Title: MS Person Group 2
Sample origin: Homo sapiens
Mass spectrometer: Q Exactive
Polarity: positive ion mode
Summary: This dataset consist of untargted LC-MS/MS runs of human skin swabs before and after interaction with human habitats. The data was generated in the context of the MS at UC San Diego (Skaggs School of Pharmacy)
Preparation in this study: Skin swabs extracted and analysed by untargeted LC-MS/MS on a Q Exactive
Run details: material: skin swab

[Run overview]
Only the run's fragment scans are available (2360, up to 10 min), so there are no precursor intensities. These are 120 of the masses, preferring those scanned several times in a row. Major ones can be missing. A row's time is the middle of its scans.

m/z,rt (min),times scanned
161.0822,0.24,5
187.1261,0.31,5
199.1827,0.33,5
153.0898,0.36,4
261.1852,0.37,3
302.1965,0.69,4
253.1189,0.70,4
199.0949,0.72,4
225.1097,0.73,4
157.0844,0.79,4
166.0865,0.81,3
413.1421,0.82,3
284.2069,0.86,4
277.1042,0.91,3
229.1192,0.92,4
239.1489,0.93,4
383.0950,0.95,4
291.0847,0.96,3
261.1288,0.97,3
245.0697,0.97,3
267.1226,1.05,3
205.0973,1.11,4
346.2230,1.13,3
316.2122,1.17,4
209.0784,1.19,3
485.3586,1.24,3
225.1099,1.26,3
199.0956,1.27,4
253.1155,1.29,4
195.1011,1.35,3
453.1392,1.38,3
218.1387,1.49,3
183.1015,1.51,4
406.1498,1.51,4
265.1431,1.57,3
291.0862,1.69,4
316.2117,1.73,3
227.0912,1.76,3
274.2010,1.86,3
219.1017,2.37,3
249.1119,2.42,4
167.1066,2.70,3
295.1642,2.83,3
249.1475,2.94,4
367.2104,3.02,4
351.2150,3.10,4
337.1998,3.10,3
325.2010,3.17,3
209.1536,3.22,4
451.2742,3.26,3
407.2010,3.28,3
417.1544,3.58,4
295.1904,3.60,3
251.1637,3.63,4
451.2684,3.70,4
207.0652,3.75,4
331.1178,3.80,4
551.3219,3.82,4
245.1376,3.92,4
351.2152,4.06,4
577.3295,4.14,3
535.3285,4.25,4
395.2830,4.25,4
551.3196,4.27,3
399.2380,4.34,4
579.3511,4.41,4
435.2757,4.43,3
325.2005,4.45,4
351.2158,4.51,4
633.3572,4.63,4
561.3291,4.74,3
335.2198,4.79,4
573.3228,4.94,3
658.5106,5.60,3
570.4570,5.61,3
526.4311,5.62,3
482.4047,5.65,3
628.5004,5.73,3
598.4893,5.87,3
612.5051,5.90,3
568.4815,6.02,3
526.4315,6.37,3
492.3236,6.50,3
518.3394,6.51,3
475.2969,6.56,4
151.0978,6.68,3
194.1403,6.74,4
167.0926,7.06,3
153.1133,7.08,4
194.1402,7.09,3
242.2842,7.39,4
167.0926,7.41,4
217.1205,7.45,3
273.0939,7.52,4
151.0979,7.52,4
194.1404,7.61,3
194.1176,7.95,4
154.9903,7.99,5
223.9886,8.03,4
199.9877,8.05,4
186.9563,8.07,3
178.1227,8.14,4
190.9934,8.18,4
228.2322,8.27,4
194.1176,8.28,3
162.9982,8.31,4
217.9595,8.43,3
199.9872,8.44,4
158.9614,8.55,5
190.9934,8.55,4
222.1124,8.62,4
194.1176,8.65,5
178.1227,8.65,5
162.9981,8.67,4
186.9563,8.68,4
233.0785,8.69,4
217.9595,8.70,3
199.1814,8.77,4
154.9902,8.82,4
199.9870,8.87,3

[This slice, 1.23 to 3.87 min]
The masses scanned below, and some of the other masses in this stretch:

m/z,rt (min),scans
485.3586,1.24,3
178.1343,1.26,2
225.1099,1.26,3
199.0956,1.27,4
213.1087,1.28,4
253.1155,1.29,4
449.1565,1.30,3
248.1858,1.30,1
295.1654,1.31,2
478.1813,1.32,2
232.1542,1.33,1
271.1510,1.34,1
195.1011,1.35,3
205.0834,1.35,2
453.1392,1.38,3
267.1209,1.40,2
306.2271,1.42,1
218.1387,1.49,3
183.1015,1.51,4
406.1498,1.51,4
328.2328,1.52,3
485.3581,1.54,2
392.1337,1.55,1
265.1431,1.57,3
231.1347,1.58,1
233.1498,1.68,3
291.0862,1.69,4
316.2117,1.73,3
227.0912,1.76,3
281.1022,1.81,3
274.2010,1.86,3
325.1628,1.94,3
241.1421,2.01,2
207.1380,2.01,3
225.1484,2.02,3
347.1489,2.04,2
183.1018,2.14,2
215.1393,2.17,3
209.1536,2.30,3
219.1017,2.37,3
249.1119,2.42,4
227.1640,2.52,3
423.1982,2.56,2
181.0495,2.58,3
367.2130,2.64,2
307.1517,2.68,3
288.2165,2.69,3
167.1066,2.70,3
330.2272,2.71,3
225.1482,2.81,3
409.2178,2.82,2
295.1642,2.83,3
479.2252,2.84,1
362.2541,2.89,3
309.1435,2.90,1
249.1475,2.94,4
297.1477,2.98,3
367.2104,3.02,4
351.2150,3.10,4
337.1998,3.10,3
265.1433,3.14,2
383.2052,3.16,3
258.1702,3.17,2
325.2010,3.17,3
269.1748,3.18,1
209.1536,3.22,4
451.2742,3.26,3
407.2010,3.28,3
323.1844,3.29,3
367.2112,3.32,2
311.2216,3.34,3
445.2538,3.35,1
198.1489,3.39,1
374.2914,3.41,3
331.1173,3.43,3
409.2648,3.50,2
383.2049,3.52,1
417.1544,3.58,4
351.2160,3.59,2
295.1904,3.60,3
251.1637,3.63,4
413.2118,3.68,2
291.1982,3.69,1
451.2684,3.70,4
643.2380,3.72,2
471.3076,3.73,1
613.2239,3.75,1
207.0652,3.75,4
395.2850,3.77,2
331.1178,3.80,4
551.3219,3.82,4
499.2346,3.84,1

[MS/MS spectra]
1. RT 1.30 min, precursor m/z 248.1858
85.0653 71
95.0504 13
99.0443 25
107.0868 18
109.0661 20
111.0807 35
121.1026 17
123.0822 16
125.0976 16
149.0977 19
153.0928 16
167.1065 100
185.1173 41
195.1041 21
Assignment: Likely formula C12H22O4 ([M+NH4]+, ion C12H26NO4+). Confidence 0.84.
Fragment ions:
- m/z 85.0653 C5H9O+
- m/z 99.0443 C5H7O2+
- m/z 111.0807 C7H11O+
- m/z 167.1065 C10H15O2+
- m/z 185.1173 C10H17O3+

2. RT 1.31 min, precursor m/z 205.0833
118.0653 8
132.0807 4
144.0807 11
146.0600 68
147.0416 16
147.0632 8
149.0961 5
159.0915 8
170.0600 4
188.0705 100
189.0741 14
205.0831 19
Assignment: Tentative composition C10H14NaO3+. Some main peaks are unassigned, so the spectrum may be mixed.

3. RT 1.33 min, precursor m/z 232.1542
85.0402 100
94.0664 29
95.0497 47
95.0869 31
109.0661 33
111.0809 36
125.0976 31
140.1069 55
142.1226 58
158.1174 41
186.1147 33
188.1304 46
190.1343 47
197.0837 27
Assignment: Tentative composition C11H22NO4+.

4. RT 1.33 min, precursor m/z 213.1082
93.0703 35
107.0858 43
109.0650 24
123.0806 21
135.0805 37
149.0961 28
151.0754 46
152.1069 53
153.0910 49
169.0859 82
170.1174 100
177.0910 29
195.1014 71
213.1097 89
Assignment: No annotation.

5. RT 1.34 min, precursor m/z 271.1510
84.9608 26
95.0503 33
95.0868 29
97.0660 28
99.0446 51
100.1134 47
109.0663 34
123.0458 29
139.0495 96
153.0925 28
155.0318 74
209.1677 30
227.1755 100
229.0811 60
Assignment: Not annotated.

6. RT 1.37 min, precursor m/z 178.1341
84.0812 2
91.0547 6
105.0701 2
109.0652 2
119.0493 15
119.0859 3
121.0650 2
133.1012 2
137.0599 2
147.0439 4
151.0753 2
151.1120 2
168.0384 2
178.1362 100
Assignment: By mass alone: 151.1120 C10H15O+, 133.1012 C10H13+, 121.0650 C8H9O+, 119.0859 C9H11+, 109.0652 C7H9O+, 105.0701 C8H9+, 91.0547 C7H7+, 84.0812 C5H10N+. Possible markers: 91.0547 (benzyl or tropylium).

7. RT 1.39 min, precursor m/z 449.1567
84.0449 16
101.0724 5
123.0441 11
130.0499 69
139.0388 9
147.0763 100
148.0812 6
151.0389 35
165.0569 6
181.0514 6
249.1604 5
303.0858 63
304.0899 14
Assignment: Likely formula C21H24N2O9 ([M+H]+, ion C21H25N2O9+). Confidence 0.88.
Candidates for C21H24N2O9 [M+H]+, with the chance of each:
- NC(=O)CCC(NCc1c(O)cc(O)c2c1OC(c1ccc(O)c(O)c1)C(O)C2)C(=O)O (in silico) 15%
- something else 85%
Fragment ions:
- m/z 84.0449 C4H6NO+
- m/z 123.0441 C7H7O2+
- m/z 130.0499 C5H8NO3+
- m/z 139.0388 C7H7O3+
- m/z 147.0763 C5H11N2O3+
- m/z 151.0389 C8H7O3+
- m/z 249.1604 C14H21N2O2+
- m/z 303.0858 C16H15O6+

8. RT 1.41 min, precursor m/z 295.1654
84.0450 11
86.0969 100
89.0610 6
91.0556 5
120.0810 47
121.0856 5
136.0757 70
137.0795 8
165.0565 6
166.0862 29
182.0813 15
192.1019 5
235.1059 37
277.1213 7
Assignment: Likely formula C15H22N2O4 ([M+H]+, ion C15H23N2O4+). Confidence 0.95. Likely class: Carboxylic acids and derivatives.
Candidates for C15H22N2O4 [M+H]+, with the chance of each:
- H-Leu-Tyr-OH, CC(C)CC(N)C(=O)NC(Cc1ccc(O)cc1)C(=O)O 19%
- Ile-Tyr, CCC(C)C(N)C(=O)NC(Cc1ccc(O)cc1)C(=O)O 6%
- something else 75%
Fragment ions:
- m/z 84.0450 C4H6NO+
- m/z 86.0969 C5H12N+
- m/z 120.0810 C8H10N+
- m/z 136.0757 C8H10NO+
- m/z 166.0862 C9H12NO2+
- m/z 182.0813 C9H12NO3+
- m/z 192.1019 C11H14NO2+

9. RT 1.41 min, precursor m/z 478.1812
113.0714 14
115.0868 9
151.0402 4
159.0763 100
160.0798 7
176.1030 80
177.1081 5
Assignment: By mass alone: 159.0763 C6H11N2O3+, 115.0868 C5H11N2O+, 113.0714 C5H9N2O+.

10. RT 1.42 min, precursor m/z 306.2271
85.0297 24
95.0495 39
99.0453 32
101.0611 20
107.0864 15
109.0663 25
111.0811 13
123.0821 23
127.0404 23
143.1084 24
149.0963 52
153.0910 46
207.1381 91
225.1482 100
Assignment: Tentative composition C15H32NO5+. This spectrum alone may not be enough to confirm it. Confidence 0.57.
Fragment ions:
- m/z 95.0495 C6H7O+
- m/z 107.0864 C8H11+
- m/z 111.0811 C7H11O+
- m/z 149.0963 C10H13O+
- m/z 153.0910 C9H13O2+
- m/z 207.1381 C13H19O2+
- m/z 225.1482 C13H21O3+

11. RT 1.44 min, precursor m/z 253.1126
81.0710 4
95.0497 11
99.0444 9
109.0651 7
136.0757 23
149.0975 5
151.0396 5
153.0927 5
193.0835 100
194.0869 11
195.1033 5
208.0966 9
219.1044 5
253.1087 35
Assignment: By mass alone: 136.0757 C8H10NO+, 95.0497 C6H7O+. Possible markers: 136.0757 (tyrosine immonium).

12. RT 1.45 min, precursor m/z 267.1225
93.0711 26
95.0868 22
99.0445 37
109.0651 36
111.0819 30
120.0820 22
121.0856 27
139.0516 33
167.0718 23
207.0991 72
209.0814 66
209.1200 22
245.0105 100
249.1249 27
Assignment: By mass alone: 109.0651 C7H9O+, 99.0445 C5H7O2+.

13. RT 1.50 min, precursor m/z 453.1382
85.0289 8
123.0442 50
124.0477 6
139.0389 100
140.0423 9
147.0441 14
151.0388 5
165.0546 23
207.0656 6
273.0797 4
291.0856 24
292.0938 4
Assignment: [M+H]+ of C21H24O11; a weak lead is Catechin 7-O-glucopyranoside, OCC1OC(Oc2cc(O)c3c(c2)OC(c2ccc(O)c(O)c2)C(O)C3)C(O)C(O)C1O or something close to it. Confidence 0.50. Likely class: Flavonoids.
Fragment ions:
- m/z 85.0289 C4H5O2+
- m/z 123.0442 C7H7O2+
- m/z 139.0389 C7H7O3+
- m/z 147.0441 C9H7O2+
- m/z 151.0388 C8H7O3+
- m/z 165.0546 C9H9O3+
- m/z 207.0656 C11H11O4+
- m/z 291.0856 C15H15O6+

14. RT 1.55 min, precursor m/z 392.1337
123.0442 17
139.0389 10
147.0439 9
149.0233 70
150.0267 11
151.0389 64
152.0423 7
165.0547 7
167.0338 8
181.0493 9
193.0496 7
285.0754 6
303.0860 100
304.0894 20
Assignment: Likely formula C19H18O8 ([M+NH4]+, ion C19H22NO8+). Confidence 0.89.
Fragment ions:
- m/z 123.0442 C7H7O2+
- m/z 139.0389 C7H7O3+
- m/z 147.0439 C9H7O2+
- m/z 149.0233 C8H5O3+
- m/z 151.0389 C8H7O3+
- m/z 165.0547 C9H9O3+
- m/z 167.0338 C8H7O4+
- m/z 181.0493 C9H9O4+
- m/z 193.0496 C10H9O4+
- m/z 285.0754 C16H13O5+
- m/z 303.0860 C16H15O6+

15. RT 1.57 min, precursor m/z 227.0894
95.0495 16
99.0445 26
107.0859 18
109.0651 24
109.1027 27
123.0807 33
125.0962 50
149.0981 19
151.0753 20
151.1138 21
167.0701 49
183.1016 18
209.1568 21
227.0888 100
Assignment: Likely formula C9H16O5 ([M+Na]+, ion C9H16NaO5+). This ion alone may not settle the call. Confidence 0.86.
Fragment ions:
- m/z 95.0495 C6H7O+
- m/z 99.0445 C5H7O2+
- m/z 107.0859 C8H11+
- m/z 109.0651 C7H9O+
- m/z 151.0753 C9H11O2+
- m/z 167.0701 C9H11O3+
- m/z 227.0888 precursor

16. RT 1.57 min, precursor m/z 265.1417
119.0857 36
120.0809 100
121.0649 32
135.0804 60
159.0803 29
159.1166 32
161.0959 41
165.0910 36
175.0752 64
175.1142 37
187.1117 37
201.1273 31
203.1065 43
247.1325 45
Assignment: Neutral losses: H2O to 247.1325. By mass alone: 159.1166 C12H15+, 121.0649 C8H9O+, 120.0809 C8H10N+, 119.0857 C9H11+. Possible markers: 120.0809 (phenylalanine immonium).

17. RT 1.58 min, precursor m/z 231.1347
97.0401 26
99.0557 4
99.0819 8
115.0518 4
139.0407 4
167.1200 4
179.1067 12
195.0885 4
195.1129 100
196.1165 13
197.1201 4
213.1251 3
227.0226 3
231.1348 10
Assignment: Neutral losses: 2 H2O to 195.1129. Tentative formulas, best first: C10H19N2O4+ 0.50. If right, neutral C10H18N2O4, [M+H]+. Assuming C10H19N2O4+: assigned ions: 195.1129 C10H15N2O2+, 97.0401 C4H5N2O+.

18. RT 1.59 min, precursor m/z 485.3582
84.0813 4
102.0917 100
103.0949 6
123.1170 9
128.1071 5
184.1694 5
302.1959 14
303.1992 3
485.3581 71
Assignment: Likely CC1(C)CC(OC(=O)CCC(=O)OC2CC(C)(C)N(CCO)C(C)(C)C2)CC(C)(C)N1CCO (C26H48N2O6, [M+H]+). Confidence 0.72. Likely class: Piperidines.
Candidates for C26H48N2O6 [M+H]+, with the chance of each:
- CC1(C)CC(OC(=O)CCC(=O)OC2CC(C)(C)N(CCO)C(C)(C)C2)CC(C)(C)N1CCO 72%
- CCON1C(C)(C)CC(OC(=O)CCC(=O)OC2CC(C)(C)N(OCC)C(C)(C)C2)CC1(C)C 4%
- something else 24%
Fragment ions:
- m/z 84.0813 C5H10N+ tetrahydropyridinium (piperidine type)
- m/z 102.0917 C5H12NO+
- m/z 123.1170 C9H15+
- m/z 128.1071 C7H14NO+
- m/z 184.1694 C11H22NO+ from *C1CC(C)(C)N(CCO)C(C)(C)C1
- m/z 302.1959 C15H28NO5+ from *OC(=O)CCC(=O)OC1CC(C)(C)N(CCO)C(C)(C)C1
- m/z 485.3581 precursor

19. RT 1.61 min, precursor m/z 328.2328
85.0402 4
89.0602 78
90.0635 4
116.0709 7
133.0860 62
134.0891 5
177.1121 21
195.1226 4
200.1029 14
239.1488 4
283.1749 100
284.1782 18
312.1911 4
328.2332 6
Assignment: [M+NH4]+ of C14H30O7; best candidate, uncertain: CCOCCOCCOCCOCCOCCOCCO. Confidence 0.61.
Candidates for C14H30O7 [M+NH4]+, with the chance of each:
- CCOCCOCCOCCOCCOCCOCCO 61%
- something else 39%
Fragment ions:
- m/z 89.0602 C4H9O2+
- m/z 133.0860 C6H13O3+
- m/z 177.1121 C8H17O4+
- m/z 195.1226 C8H19O5+
- m/z 239.1488 C10H23O6+
- m/z 283.1749 C12H27O7+
- m/z 328.2332 precursor

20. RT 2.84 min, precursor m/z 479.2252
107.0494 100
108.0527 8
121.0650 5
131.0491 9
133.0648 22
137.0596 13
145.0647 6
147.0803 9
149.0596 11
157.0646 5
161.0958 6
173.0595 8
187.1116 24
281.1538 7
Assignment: [M+H]+ of C25H34O9; a weak lead is OCC1OC(OC(CCc2ccc(O)cc2)CC(O)CCc2ccc(O)cc2)C(O)C(O)C1O or something close to it. Confidence 0.52.
Candidates for C25H34O9 [M+H]+, with the chance of each:
- OCC1OC(OC(CCc2ccc(O)cc2)CC(O)CCc2ccc(O)cc2)C(O)C(O)C1O 19%
- something else 81%
Fragment ions:
- m/z 107.0494 C7H7O+
- m/z 121.0650 C8H9O+
- m/z 131.0491 C9H7O+
- m/z 133.0648 C9H9O+
- m/z 137.0596 C8H9O2+
- m/z 145.0647 C10H9O+
- m/z 147.0803 C10H11O+
- m/z 149.0596 C9H9O2+
- m/z 157.0646 C11H9O+
- m/z 161.0958 C11H13O+
- m/z 173.0595 C11H9O2+
- m/z 187.1116 C13H15O+
- m/z 281.1538 C19H21O2+

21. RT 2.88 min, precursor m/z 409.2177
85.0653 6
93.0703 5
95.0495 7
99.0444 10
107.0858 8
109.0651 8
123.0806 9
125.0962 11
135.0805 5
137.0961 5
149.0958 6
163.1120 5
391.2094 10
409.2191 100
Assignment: Likely formula C20H34O7 ([M+Na]+, ion C20H34NaO7+). Confidence 0.86.
Fragment ions:
- m/z 85.0653 C5H9O+
- m/z 93.0703 C7H9+
- m/z 95.0495 C6H7O+
- m/z 99.0444 C5H7O2+
- m/z 107.0858 C8H11+
- m/z 109.0651 C7H9O+
- m/z 137.0961 C9H13O+
- m/z 149.0958 C10H13O+
- m/z 163.1120 C11H15O+
- m/z 391.2094 C20H32NaO6+
- m/z 409.2191 precursor

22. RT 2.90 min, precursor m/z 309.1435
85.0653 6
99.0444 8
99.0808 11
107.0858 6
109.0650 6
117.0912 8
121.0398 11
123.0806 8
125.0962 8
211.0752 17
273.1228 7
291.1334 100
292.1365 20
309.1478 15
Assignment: Likely formula C15H20N2O5 ([M+H]+, ion C15H21N2O5+). This scan alone may not settle the call. Confidence 0.82.
Fragment ions:
- m/z 85.0653 C5H9O+
- m/z 99.0444 C5H7O2+
- m/z 99.0808 C6H11O+
- m/z 107.0858 C8H11+
- m/z 109.0650 C7H9O+
- m/z 117.0912 C6H13O2+
- m/z 121.0398 C6H5N2O+
- m/z 211.0752 C14H11O2+
- m/z 273.1228 C15H17N2O3+
- m/z 291.1334 C15H19N2O4+
- m/z 309.1478 precursor

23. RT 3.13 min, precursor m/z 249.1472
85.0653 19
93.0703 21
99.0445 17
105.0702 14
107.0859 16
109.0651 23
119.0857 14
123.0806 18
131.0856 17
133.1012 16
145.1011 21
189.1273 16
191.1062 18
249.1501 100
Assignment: The ion is C15H21O3+. This scan alone may not settle the call. Confidence 0.90.
Fragment ions:
- m/z 85.0653 C5H9O+
- m/z 93.0703 C7H9+
- m/z 99.0445 C5H7O2+
- m/z 105.0702 C8H9+
- m/z 107.0859 C8H11+
- m/z 109.0651 C7H9O+
- m/z 119.0857 C9H11+
- m/z 131.0856 C10H11+
- m/z 133.1012 C10H13+
- m/z 145.1011 C11H13+
- m/z 189.1273 C13H17O+
- m/z 191.1062 C12H15O2+
- m/z 249.1501 precursor

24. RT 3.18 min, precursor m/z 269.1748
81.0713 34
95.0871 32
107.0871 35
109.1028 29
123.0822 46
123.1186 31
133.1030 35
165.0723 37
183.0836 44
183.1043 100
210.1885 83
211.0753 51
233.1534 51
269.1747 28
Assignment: The ion is C15H25O4+. This scan alone may not settle the call. Some main peaks are unassigned, so the spectrum may be mixed.

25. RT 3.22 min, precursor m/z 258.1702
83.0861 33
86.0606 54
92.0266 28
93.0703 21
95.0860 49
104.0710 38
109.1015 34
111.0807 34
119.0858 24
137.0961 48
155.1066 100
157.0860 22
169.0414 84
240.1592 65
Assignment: The ion is C13H24NO4+. This scan alone may not settle the call. Confidence 0.96.
Fragment ions:
- m/z 83.0861 C6H11+
- m/z 86.0606 C4H8NO+
- m/z 92.0266 C6H4O+•
- m/z 93.0703 C7H9+
- m/z 95.0860 C7H11+
- m/z 104.0710 C4H10NO2+
- m/z 109.1015 C8H13+
- m/z 111.0807 C7H11O+
- m/z 119.0858 C9H11+
- m/z 137.0961 C9H13O+
- m/z 155.1066 C9H15O2+
- m/z 157.0860 C8H13O3+
- m/z 240.1592 C13H22NO3+

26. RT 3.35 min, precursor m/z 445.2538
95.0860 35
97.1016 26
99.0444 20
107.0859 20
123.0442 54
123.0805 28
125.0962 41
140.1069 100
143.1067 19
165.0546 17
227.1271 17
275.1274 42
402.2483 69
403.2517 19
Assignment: Neutral losses: HNCO to 402.2483. By mass alone: 143.1067 C8H15O2+, 140.1069 C8H14NO+, 123.0442 C7H7O2+, 107.0859 C8H11+, 99.0444 C5H7O2+, 97.1016 C7H13+, 95.0860 C7H11+.

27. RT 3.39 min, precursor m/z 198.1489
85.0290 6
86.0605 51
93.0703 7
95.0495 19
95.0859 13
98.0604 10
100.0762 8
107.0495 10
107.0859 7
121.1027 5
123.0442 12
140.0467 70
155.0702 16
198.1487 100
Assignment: The ion is C11H20NO2+. Confidence 0.99.
Fragment ions:
- m/z 85.0290 C4H5O2+
- m/z 86.0605 C4H8NO+
- m/z 93.0703 C7H9+
- m/z 95.0495 C6H7O+
- m/z 95.0859 C7H11+
- m/z 98.0604 C5H8NO+
- m/z 100.0762 C5H10NO+
- m/z 107.0495 C7H7O+
- m/z 107.0859 C8H11+
- m/z 198.1487 precursor

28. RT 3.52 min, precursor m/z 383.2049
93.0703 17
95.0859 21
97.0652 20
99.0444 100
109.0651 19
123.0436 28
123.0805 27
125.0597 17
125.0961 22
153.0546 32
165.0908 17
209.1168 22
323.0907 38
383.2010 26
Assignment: Tentative composition C18H32NaO7+. This spectrum alone may not be enough to confirm it. Confidence 0.60.
Candidates for C18H32O7 [M+Na]+, with the chance of each:
- Tributyl citrate, CCCCOC(=O)CC(O)(CC(=O)OCCCC)C(=O)OCCCC 43%
- something else 57%
Fragment ions:
- m/z 93.0703 C7H9+
- m/z 95.0859 C7H11+
- m/z 97.0652 C6H9O+
- m/z 99.0444 C5H7O2+
- m/z 109.0651 C7H9O+
- m/z 123.0436 C7H7O2+
- m/z 125.0597 C7H9O2+
- m/z 153.0546 C8H9O3+
- m/z 165.0908 C10H13O2+
- m/z 209.1168 C12H17O3+
- m/z 383.2010 precursor

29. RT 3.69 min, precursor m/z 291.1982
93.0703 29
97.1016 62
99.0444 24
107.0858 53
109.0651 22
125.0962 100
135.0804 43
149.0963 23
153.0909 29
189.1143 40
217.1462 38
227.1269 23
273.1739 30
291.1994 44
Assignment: By mass alone: 97.1016 C7H13+. Tentative formulas, best first: C15H31O3S+ 0.19.

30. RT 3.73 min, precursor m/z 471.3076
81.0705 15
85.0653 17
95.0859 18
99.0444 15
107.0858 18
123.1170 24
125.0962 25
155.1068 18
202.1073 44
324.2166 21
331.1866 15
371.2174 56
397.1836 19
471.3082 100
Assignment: By mass alone: 155.1068 C9H15O2+, 123.1170 C9H15+, 107.0858 C8H11+, 99.0444 C5H7O2+, 95.0859 C7H11+, 85.0653 C5H9O+, 81.0705 C6H9+. Tentative formulas, best first: C24H43N2O7+ 0.12.

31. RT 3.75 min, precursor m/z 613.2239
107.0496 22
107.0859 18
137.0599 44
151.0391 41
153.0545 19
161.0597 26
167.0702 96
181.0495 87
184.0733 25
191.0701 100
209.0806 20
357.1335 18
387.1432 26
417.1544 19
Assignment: Likely formula C32H36O12 ([M+H]+, ion C32H37O12+). Confidence 0.87. Likely class: Furanoid lignans.
Fragment ions:
- m/z 107.0496 C7H7O+
- m/z 107.0859 C8H11+
- m/z 137.0599 C8H9O2+
- m/z 151.0391 C8H7O3+
- m/z 153.0545 C8H9O3+
- m/z 161.0597 C10H9O2+
- m/z 167.0702 C9H11O3+
- m/z 181.0495 C9H9O4+
- m/z 191.0701 C11H11O3+
- m/z 209.0806 C11H13O4+
- m/z 357.1335 C20H21O6+
- m/z 387.1432 C21H23O7+
- m/z 417.1544 C22H25O8+

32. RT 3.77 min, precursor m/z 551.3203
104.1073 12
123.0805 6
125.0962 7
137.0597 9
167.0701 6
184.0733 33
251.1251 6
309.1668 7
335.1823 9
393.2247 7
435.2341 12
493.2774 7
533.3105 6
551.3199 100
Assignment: Neutral losses: H2O to 533.3105. By mass alone: 104.1073 C5H14NO+. Possible markers: 104.1073 (choline).

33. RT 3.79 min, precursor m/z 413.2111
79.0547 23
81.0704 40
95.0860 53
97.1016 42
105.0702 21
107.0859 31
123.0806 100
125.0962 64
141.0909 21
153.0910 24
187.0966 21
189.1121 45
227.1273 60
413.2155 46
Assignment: By mass alone: 141.0909 C8H13O2+, 107.0859 C8H11+, 105.0702 C8H9+, 97.1016 C7H13+, 95.0860 C7H11+, 81.0704 C6H9+, 79.0547 C6H7+. Tentative formulas, best first: C20H33N2O5S+ 0.17.

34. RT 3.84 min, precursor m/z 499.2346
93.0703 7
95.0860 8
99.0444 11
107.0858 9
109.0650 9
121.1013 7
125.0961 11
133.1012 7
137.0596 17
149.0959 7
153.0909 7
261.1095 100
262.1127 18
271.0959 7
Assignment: By mass alone: 133.1012 C10H13+, 109.0650 C7H9O+, 107.0858 C8H11+, 99.0444 C5H7O2+, 95.0860 C7H11+, 93.0703 C7H9+.

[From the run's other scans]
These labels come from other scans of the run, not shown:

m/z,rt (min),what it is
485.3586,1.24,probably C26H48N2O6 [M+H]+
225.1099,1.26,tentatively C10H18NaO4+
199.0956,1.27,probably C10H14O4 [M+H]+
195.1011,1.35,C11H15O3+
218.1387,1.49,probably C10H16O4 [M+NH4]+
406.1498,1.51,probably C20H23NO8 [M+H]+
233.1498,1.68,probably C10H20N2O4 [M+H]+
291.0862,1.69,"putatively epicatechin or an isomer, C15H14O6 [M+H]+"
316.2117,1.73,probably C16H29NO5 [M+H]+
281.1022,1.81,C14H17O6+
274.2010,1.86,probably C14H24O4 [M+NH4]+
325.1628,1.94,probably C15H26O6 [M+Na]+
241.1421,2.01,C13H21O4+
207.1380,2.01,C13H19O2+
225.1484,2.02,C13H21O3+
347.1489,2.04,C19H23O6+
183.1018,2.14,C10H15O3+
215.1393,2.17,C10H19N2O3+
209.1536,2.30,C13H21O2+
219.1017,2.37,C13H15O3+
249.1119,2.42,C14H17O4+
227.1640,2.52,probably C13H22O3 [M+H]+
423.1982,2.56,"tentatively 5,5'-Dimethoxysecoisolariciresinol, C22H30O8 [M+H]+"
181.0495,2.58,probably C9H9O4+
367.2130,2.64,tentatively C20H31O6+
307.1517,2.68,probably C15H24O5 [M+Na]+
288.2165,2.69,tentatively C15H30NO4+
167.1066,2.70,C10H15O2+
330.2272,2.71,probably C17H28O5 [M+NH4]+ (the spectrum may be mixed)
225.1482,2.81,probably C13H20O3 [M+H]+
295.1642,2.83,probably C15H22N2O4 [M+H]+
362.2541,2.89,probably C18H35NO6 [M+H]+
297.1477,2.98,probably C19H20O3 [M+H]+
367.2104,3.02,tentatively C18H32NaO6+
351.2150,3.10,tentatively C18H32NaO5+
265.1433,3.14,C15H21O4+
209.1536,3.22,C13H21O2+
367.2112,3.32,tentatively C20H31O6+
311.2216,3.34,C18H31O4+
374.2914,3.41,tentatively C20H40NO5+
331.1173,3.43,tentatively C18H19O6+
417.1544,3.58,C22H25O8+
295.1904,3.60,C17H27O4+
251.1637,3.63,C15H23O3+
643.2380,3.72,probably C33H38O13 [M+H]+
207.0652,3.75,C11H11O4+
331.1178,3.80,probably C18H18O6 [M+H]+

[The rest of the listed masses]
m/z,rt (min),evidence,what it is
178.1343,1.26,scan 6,unassigned
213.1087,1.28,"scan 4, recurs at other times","unassigned (perhaps background, or a peak's tail)"
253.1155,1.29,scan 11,unassigned
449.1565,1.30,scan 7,probably C21H24N2O9 [M+H]+
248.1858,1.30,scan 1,probably C12H22O4 [M+NH4]+
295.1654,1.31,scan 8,probably C15H22N2O4 [M+H]+
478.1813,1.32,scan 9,unassigned
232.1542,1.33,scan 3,tentatively C11H22NO4+
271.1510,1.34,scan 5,unassigned
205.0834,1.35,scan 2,tentatively C10H14NaO3+ (the spectrum may be mixed)
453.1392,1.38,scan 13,"tentatively Catechin 7-O-glucopyranoside or an isomer, C21H24O11 [M+H]+"
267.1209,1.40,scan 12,unassigned
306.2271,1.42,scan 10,tentatively C15H32NO5+
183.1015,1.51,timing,probably [M+H-H2O]+ of the molecule that gives 218.1387 (C10H16O4)
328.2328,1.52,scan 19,"tentatively CCOCCOCCOCCOCCOCCOCCO, C14H30O7 [M+NH4]+, usually a lab contaminant"
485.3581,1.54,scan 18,"likely CC1(C)CC(OC(=O)CCC(=O)OC2CC(C)(C)N(CCO)C(C)(C)C2)CC(C)(C)N1CCO, C26H48N2O6 [M+H]+, usually a lab contaminant"
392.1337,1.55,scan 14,probably C19H18O8 [M+NH4]+
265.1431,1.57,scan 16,unassigned
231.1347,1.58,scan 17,unassigned
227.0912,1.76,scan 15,probably C9H16O5 [M+Na]+
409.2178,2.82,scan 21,probably C20H34O7 [M+Na]+
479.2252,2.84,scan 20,"tentatively OCC1OC(OC(CCc2ccc(O)cc2)CC(O)CCc2ccc(O)cc2)C(O)C(O)C1O or an isomer, C25H34O9 [M+H]+"
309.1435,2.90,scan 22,probably C15H20N2O5 [M+H]+
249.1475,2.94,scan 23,probably C15H21O3+
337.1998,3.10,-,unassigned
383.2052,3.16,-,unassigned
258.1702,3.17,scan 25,probably C13H24NO4+
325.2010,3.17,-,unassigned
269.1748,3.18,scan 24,probably C15H25O4+ (the spectrum may be mixed)
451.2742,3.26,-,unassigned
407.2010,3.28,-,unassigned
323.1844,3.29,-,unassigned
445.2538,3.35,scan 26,unassigned
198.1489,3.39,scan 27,C11H20NO2+
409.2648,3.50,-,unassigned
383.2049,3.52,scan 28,tentatively C18H32NaO7+
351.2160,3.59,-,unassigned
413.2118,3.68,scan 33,unassigned
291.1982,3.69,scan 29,unassigned
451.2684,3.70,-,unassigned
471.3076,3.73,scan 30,unassigned
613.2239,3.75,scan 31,probably C32H36O12 [M+H]+
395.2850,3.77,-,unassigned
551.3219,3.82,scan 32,unassigned
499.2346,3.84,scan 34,unassigned

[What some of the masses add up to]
- At 1.49 min, 2 masses probably come from one molecule, C10H16O4: 218.1387 [M+NH4]+ and 183.1015 [M+H-H2O]+.